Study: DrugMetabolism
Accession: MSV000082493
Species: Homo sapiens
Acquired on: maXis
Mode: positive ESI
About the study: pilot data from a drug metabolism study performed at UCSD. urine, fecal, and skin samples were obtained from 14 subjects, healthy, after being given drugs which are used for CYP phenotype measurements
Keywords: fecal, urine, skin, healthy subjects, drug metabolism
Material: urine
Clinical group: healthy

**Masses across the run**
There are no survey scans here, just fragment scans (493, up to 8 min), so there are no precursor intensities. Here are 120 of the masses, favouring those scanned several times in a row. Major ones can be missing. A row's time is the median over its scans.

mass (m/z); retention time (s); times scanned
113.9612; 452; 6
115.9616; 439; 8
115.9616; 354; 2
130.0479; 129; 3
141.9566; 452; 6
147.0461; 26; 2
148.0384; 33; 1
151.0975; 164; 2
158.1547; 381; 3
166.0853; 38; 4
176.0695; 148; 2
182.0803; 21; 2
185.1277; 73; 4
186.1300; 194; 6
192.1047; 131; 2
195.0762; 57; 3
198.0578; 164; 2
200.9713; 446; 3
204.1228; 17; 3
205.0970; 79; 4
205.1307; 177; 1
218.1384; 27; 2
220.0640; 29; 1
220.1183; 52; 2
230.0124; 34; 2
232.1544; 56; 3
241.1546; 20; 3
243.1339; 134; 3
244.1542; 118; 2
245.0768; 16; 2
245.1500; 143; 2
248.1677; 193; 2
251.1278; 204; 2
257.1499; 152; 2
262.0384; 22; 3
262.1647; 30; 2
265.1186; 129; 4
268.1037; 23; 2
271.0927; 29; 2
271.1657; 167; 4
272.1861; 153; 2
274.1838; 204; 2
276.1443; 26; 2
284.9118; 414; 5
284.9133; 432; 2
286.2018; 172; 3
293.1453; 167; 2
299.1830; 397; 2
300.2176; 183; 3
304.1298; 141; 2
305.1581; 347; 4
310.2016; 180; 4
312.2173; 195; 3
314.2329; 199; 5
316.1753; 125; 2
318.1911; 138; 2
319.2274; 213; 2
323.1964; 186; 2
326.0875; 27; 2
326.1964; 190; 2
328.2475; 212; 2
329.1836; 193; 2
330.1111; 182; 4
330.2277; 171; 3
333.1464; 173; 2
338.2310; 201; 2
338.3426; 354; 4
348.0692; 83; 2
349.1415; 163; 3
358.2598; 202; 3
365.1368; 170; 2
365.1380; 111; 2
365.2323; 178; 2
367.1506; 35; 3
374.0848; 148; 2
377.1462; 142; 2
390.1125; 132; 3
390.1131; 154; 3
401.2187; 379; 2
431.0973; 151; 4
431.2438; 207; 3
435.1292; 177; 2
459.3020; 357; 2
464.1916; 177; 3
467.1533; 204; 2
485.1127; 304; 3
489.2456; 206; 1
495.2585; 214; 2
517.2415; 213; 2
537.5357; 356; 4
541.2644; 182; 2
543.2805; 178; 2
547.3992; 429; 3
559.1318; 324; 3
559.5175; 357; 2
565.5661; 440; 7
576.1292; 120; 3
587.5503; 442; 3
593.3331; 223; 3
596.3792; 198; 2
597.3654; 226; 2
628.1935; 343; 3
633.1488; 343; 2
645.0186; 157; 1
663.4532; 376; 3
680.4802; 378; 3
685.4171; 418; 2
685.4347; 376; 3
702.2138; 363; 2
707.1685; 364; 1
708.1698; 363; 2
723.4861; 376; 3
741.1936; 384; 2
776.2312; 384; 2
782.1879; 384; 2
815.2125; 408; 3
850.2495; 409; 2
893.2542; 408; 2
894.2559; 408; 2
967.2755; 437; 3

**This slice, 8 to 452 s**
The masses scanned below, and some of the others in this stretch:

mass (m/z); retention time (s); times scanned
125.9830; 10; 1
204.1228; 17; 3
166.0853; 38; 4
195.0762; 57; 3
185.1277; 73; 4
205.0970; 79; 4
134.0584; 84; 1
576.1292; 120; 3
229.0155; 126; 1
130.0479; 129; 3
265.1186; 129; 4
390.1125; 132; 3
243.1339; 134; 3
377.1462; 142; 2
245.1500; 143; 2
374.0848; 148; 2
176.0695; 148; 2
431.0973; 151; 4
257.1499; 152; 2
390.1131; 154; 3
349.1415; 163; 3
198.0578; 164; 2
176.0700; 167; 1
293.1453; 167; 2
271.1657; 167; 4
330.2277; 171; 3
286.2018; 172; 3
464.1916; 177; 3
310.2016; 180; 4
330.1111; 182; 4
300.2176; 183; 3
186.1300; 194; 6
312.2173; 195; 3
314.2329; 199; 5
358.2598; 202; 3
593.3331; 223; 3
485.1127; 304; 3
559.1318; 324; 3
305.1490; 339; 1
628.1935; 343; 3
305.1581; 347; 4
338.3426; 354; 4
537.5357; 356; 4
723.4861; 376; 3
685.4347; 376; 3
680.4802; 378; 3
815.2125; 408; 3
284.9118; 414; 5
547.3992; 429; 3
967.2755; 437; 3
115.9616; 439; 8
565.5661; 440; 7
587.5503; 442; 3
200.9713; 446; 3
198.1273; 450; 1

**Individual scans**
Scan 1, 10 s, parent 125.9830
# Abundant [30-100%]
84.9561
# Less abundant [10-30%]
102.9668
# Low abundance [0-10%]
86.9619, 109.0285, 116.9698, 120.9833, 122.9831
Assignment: Reads as calcium adduct ion (CaC3H4NO2+).

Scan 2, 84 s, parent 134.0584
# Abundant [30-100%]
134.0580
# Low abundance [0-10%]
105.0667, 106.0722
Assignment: Ion formula probably C8H8NO+. May be an in-source fragment.

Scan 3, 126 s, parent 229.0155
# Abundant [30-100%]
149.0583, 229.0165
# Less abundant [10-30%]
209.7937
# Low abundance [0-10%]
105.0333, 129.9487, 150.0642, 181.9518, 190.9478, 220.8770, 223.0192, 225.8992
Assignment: Neutral losses: SO3 to 149.0583. Candidate ion formulas, none certain: C9H9O5S+, score 0.26. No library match.

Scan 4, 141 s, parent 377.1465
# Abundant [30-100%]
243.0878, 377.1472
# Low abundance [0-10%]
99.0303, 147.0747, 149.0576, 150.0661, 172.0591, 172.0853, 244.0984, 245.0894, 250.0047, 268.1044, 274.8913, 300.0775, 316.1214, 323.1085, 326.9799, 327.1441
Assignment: [M+H]+ of C17H20N4O6; best candidate, uncertain: Riboflavin, Cc1cc2nc3c(=O)[nH]c(=O)nc-3n(CC(O)C(O)C(O)CO)c2cc1C.
Structure candidates for C17H20N4O6 [M+H]+, most likely first:
- 68% Riboflavin, Cc1cc2nc3c(=O)[nH]c(=O)nc-3n(CC(O)C(O)C(O)CO)c2cc1C
- 6% Cc1cc2nc(-c3nnco3)c(=O)n(CC(O)C(O)C(O)CO)c2cc1C
- 5% Cc1cc2nc3[nH]c(=O)n(CC(O)C(O)C(O)CO)c(=O)c3nc2cc1C
- 21% something else
Peak formulas, by exact mass:
- 377.1472 C17H21N4O6+ precursor
- 244.0984 C14H14NO3+
- 172.0853 C10H10N3+
- 147.0747 C5H11N2O3+

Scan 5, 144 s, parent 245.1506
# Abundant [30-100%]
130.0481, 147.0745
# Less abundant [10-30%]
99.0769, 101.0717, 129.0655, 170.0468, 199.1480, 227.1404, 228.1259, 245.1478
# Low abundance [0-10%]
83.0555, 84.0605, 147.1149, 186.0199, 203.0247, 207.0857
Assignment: Likely hexanoylglutamine, CCCCCC(=O)NC(CCC(N)=O)C(=O)O or a close isomer (C11H20N2O4, [M+H]+). Likely class: Carboxylic acids and derivatives.
Structure candidates for C11H20N2O4 [M+H]+, most likely first:
- 34% hexanoylglutamine, CCCCCC(=O)NC(CCC(N)=O)C(=O)O
- 7% isocaproylglutamine, CC(C)CCC(=O)NC(CCC(N)=O)C(=O)O
- 59% something else
Peak formulas, by exact mass:
- 245.1478 C11H21N2O4+ precursor
- 227.1404 C11H19N2O3+
- 147.0745 C5H11N2O3+
- 130.0481 C5H8NO3+
- 129.0655 C5H9N2O2+
- 101.0717 C4H9N2O+

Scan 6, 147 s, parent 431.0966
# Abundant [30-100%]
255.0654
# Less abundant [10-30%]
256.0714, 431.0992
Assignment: Ion C21H19O10+, likely [M+H]+ of C21H18O10; structure open. Likely class: Isoflavonoids. This scan alone may not settle the call.
Structure candidates for C21H18O10 [M+H]+, most likely first:
- 39% daidzein-7-o-glucuronide, O=C(O)C1OC(Oc2ccc3c(=O)c(-c4ccc(O)cc4)coc3c2)C(O)C(O)C1O
- 5% Daidzein 4'-O-glucuronide, O=C(O)C1OC(Oc2ccc(-c3coc4cc(O)ccc4c3=O)cc2)C(O)C(O)C1O
- 56% something else
Peak formulas, by exact mass:
- 431.0992 C21H19O10+ precursor
- 255.0654 C15H11O4+

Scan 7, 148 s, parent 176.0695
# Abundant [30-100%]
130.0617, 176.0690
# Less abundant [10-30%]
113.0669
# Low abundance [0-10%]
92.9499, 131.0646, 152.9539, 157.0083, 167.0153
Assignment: Ion formula C10H10NO2+; adduct and structure open. This scan alone may not settle the call.

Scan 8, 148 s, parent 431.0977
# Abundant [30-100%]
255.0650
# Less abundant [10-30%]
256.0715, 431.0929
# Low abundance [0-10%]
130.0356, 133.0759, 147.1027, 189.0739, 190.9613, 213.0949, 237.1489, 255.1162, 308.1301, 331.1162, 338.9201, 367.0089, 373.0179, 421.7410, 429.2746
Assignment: Ion C21H19O10+, likely [M+H]+ of C21H18O10; structure open. Likely class: Isoflavonoids. This scan alone may not settle the call.
Structure candidates for C21H18O10 [M+H]+, most likely first:
- 39% daidzein-7-o-glucuronide, O=C(O)C1OC(Oc2ccc3c(=O)c(-c4ccc(O)cc4)coc3c2)C(O)C(O)C1O
- 5% Daidzein 4'-O-glucuronide, O=C(O)C1OC(Oc2ccc(-c3coc4cc(O)ccc4c3=O)cc2)C(O)C(O)C1O
- 56% something else
Peak formulas, by exact mass:
- 431.0929 C21H19O10+ precursor
- 373.0179 C17H9O10+
- 331.1162 C18H19O6+
- 255.0650 C15H11O4+

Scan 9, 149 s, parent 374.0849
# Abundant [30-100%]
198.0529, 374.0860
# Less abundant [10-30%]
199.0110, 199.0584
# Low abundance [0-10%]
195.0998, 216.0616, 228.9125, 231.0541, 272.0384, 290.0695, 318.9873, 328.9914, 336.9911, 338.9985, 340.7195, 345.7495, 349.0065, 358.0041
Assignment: Ion C16H17NNaO8+, likely [M+Na]+ of C16H17NO8; structure open. This scan alone may not settle the call.
Peak formulas, by exact mass:
- 374.0860 C16H17NNaO8+ precursor
- 216.0616 C10H11NNaO3+

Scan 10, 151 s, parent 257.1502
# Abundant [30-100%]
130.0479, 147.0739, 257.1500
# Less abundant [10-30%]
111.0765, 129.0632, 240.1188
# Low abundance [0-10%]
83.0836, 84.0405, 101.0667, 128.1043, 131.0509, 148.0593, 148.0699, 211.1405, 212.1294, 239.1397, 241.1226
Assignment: Ion C12H21N2O4+, likely [M+H]+ of C12H20N2O4; structure open.

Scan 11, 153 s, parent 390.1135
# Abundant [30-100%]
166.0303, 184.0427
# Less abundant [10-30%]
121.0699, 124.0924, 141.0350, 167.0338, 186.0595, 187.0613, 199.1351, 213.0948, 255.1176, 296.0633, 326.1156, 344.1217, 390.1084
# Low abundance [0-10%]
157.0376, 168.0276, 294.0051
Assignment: Likely cefprozil, CC=CC1=C(C(=O)O)N2C(=O)C(NC(=O)C(N)c3ccc(O)cc3)C2SC1 or a close isomer (C18H19N3O5S, [M+H]+). Likely class: Lactams.
Peak formulas, by exact mass:
- 390.1084 C18H20N3O5S+ precursor
- 344.1217 C17H18N3O5+
- 296.0633 C15H10N3O4+
- 184.0427 C8H10NO2S+
- 168.0276 C7H6NO4+
- 166.0303 C8H8NOS+
- 157.0376 C9H5N2O+

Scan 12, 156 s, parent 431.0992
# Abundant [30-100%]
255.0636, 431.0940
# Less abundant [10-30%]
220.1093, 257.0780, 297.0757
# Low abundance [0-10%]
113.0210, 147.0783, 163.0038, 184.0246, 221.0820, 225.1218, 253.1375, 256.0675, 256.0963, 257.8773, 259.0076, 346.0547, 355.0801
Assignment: Ion formula probably C21H19O10+.
Peak formulas, by exact mass:
- 431.0940 C21H19O10+ precursor
- 355.0801 C19H15O7+
- 297.0757 C17H13O5+
- 259.0076 C9H7O9+
- 257.0780 C15H13O4+
- 255.0636 C15H11O4+
- 221.0820 C12H13O4+
- 147.0783 C10H11O+

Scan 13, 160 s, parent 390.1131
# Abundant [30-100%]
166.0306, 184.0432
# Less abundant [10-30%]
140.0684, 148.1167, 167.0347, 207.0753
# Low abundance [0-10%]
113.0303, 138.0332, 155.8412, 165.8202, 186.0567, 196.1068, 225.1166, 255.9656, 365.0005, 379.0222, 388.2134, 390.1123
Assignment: Likely cefprozil, CC=CC1=C(C(=O)O)N2C(=O)C(NC(=O)C(N)c3ccc(O)cc3)C2SC1 or a close isomer (C18H19N3O5S, [M+H]+). Likely class: Lactams.
Peak formulas, by exact mass:
- 390.1123 C18H20N3O5S+ precursor
- 207.0753 C10H11N2O3+
- 196.1068 C9H14N3O2+
- 186.0567 C8H12NO2S+
- 184.0432 C8H10NO2S+
- 166.0306 C8H8NOS+
- 140.0684 C7H10NO2+

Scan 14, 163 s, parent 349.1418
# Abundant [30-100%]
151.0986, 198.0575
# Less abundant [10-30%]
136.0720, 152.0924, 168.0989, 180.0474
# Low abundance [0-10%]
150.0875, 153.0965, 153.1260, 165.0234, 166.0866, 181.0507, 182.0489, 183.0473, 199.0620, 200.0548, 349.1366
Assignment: Ion formula probably C20H22NaO4+. Another ion of the same compound would help confirm this. Much of the strong signal is not assigned to this ion.

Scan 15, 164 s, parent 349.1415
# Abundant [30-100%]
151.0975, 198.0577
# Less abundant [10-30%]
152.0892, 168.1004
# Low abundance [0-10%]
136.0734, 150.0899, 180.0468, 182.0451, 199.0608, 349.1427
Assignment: Ion formula probably C20H22NaO4+. Another ion of the same compound would help confirm this. Much of the strong signal is not assigned to this ion.

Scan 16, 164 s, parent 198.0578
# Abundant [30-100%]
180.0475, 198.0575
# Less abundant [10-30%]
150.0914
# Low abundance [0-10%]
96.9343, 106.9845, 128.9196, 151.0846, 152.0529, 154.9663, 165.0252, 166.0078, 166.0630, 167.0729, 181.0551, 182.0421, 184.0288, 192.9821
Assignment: Reads as metal adduct ion.

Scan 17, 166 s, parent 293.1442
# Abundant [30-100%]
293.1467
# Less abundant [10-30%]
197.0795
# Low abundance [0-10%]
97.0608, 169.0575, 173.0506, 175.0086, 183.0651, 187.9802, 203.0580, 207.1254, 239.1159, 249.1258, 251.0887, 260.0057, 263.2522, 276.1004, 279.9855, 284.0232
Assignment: Ion formula probably C13H22N2NaO4+. This scan alone may not settle the call.

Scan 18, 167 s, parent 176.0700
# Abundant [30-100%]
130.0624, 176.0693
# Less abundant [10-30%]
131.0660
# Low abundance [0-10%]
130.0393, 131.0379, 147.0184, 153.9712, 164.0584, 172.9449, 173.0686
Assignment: Ion formula C10H10NO2+; adduct and structure open.

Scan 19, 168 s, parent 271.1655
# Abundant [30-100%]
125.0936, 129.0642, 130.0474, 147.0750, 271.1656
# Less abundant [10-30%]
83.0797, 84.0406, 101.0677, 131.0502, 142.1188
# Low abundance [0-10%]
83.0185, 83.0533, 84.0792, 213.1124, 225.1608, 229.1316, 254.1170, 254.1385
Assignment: Ion formula C13H23N2O4+; adduct and structure open. This scan alone may not settle the call.

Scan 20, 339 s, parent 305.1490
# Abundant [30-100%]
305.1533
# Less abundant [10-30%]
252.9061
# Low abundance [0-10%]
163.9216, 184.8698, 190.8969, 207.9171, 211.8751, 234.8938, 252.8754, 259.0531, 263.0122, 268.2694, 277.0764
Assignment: Ion formula probably C16H22ClN4+. This scan alone may not settle the call.

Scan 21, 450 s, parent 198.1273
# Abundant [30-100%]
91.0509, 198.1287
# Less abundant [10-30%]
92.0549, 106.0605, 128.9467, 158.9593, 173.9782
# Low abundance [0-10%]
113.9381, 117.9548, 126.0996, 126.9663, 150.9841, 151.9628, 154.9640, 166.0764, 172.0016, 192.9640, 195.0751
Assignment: Ion formula probably C14H16N+. Much of the strong signal is not assigned to this ion.

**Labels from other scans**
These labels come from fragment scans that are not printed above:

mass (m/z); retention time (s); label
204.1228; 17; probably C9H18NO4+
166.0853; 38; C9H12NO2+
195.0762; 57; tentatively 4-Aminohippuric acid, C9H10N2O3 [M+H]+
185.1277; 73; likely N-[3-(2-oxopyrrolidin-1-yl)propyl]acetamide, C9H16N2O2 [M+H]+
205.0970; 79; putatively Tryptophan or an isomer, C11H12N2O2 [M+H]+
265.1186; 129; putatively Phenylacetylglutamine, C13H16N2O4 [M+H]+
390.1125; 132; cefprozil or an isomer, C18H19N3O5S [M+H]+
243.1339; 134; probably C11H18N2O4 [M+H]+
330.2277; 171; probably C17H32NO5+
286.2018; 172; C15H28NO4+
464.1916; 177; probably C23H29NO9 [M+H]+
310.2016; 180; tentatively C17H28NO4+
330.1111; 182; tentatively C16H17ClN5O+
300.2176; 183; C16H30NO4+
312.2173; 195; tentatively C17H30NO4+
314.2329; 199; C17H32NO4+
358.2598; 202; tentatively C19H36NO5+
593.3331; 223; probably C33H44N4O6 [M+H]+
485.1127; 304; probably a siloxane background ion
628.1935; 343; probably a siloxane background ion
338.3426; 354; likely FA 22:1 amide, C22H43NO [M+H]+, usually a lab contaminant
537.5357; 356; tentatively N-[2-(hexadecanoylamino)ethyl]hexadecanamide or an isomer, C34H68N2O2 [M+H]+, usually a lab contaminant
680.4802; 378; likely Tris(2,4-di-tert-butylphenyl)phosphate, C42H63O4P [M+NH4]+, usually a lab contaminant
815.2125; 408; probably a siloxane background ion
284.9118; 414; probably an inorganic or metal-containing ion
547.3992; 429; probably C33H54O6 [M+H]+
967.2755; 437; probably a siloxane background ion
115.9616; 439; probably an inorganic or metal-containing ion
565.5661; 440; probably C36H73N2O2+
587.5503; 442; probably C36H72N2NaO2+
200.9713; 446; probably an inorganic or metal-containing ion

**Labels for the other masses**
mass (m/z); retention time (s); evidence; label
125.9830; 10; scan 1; probably a calcium adduct ion
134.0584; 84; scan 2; tentatively C8H8NO+
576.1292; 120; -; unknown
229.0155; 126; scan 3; unknown
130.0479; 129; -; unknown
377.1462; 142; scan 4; tentatively Riboflavin, C17H20N4O6 [M+H]+
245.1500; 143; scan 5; likely hexanoylglutamine or an isomer, C11H20N2O4 [M+H]+
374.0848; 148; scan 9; probably C16H17NO8 [M+Na]+
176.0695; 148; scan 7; probably C10H10NO2+
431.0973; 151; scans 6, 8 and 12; probably C21H18O10 [M+H]+
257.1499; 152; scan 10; probably C12H20N2O4 [M+H]+
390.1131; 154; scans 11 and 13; likely cefprozil or an isomer, C18H19N3O5S [M+H]+
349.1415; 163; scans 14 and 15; tentatively C20H22NaO4+ (the spectrum may be mixed)
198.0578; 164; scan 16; probably a metal adduct ion
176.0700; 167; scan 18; probably C10H10NO2+
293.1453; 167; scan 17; tentatively C13H22N2NaO4+
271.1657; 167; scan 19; probably C13H23N2O4+
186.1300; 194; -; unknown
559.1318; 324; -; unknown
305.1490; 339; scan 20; tentatively C16H22ClN4+
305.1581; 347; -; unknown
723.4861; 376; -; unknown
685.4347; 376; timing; probably [M+Na]+ of the molecule that gives 680.4802 (likely Tris(2,4-di-tert-butylphenyl)phosphate), usually a lab contaminant
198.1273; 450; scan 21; tentatively C14H16N+ (the spectrum may be mixed)

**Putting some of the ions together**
- At 378 s, 2 masses probably come from one molecule, likely Tris(2,4-di-tert-butylphenyl)phosphate (C42H63O4P), usually a lab contaminant: 680.4802 [M+NH4]+ and 685.4347 [M+Na]+.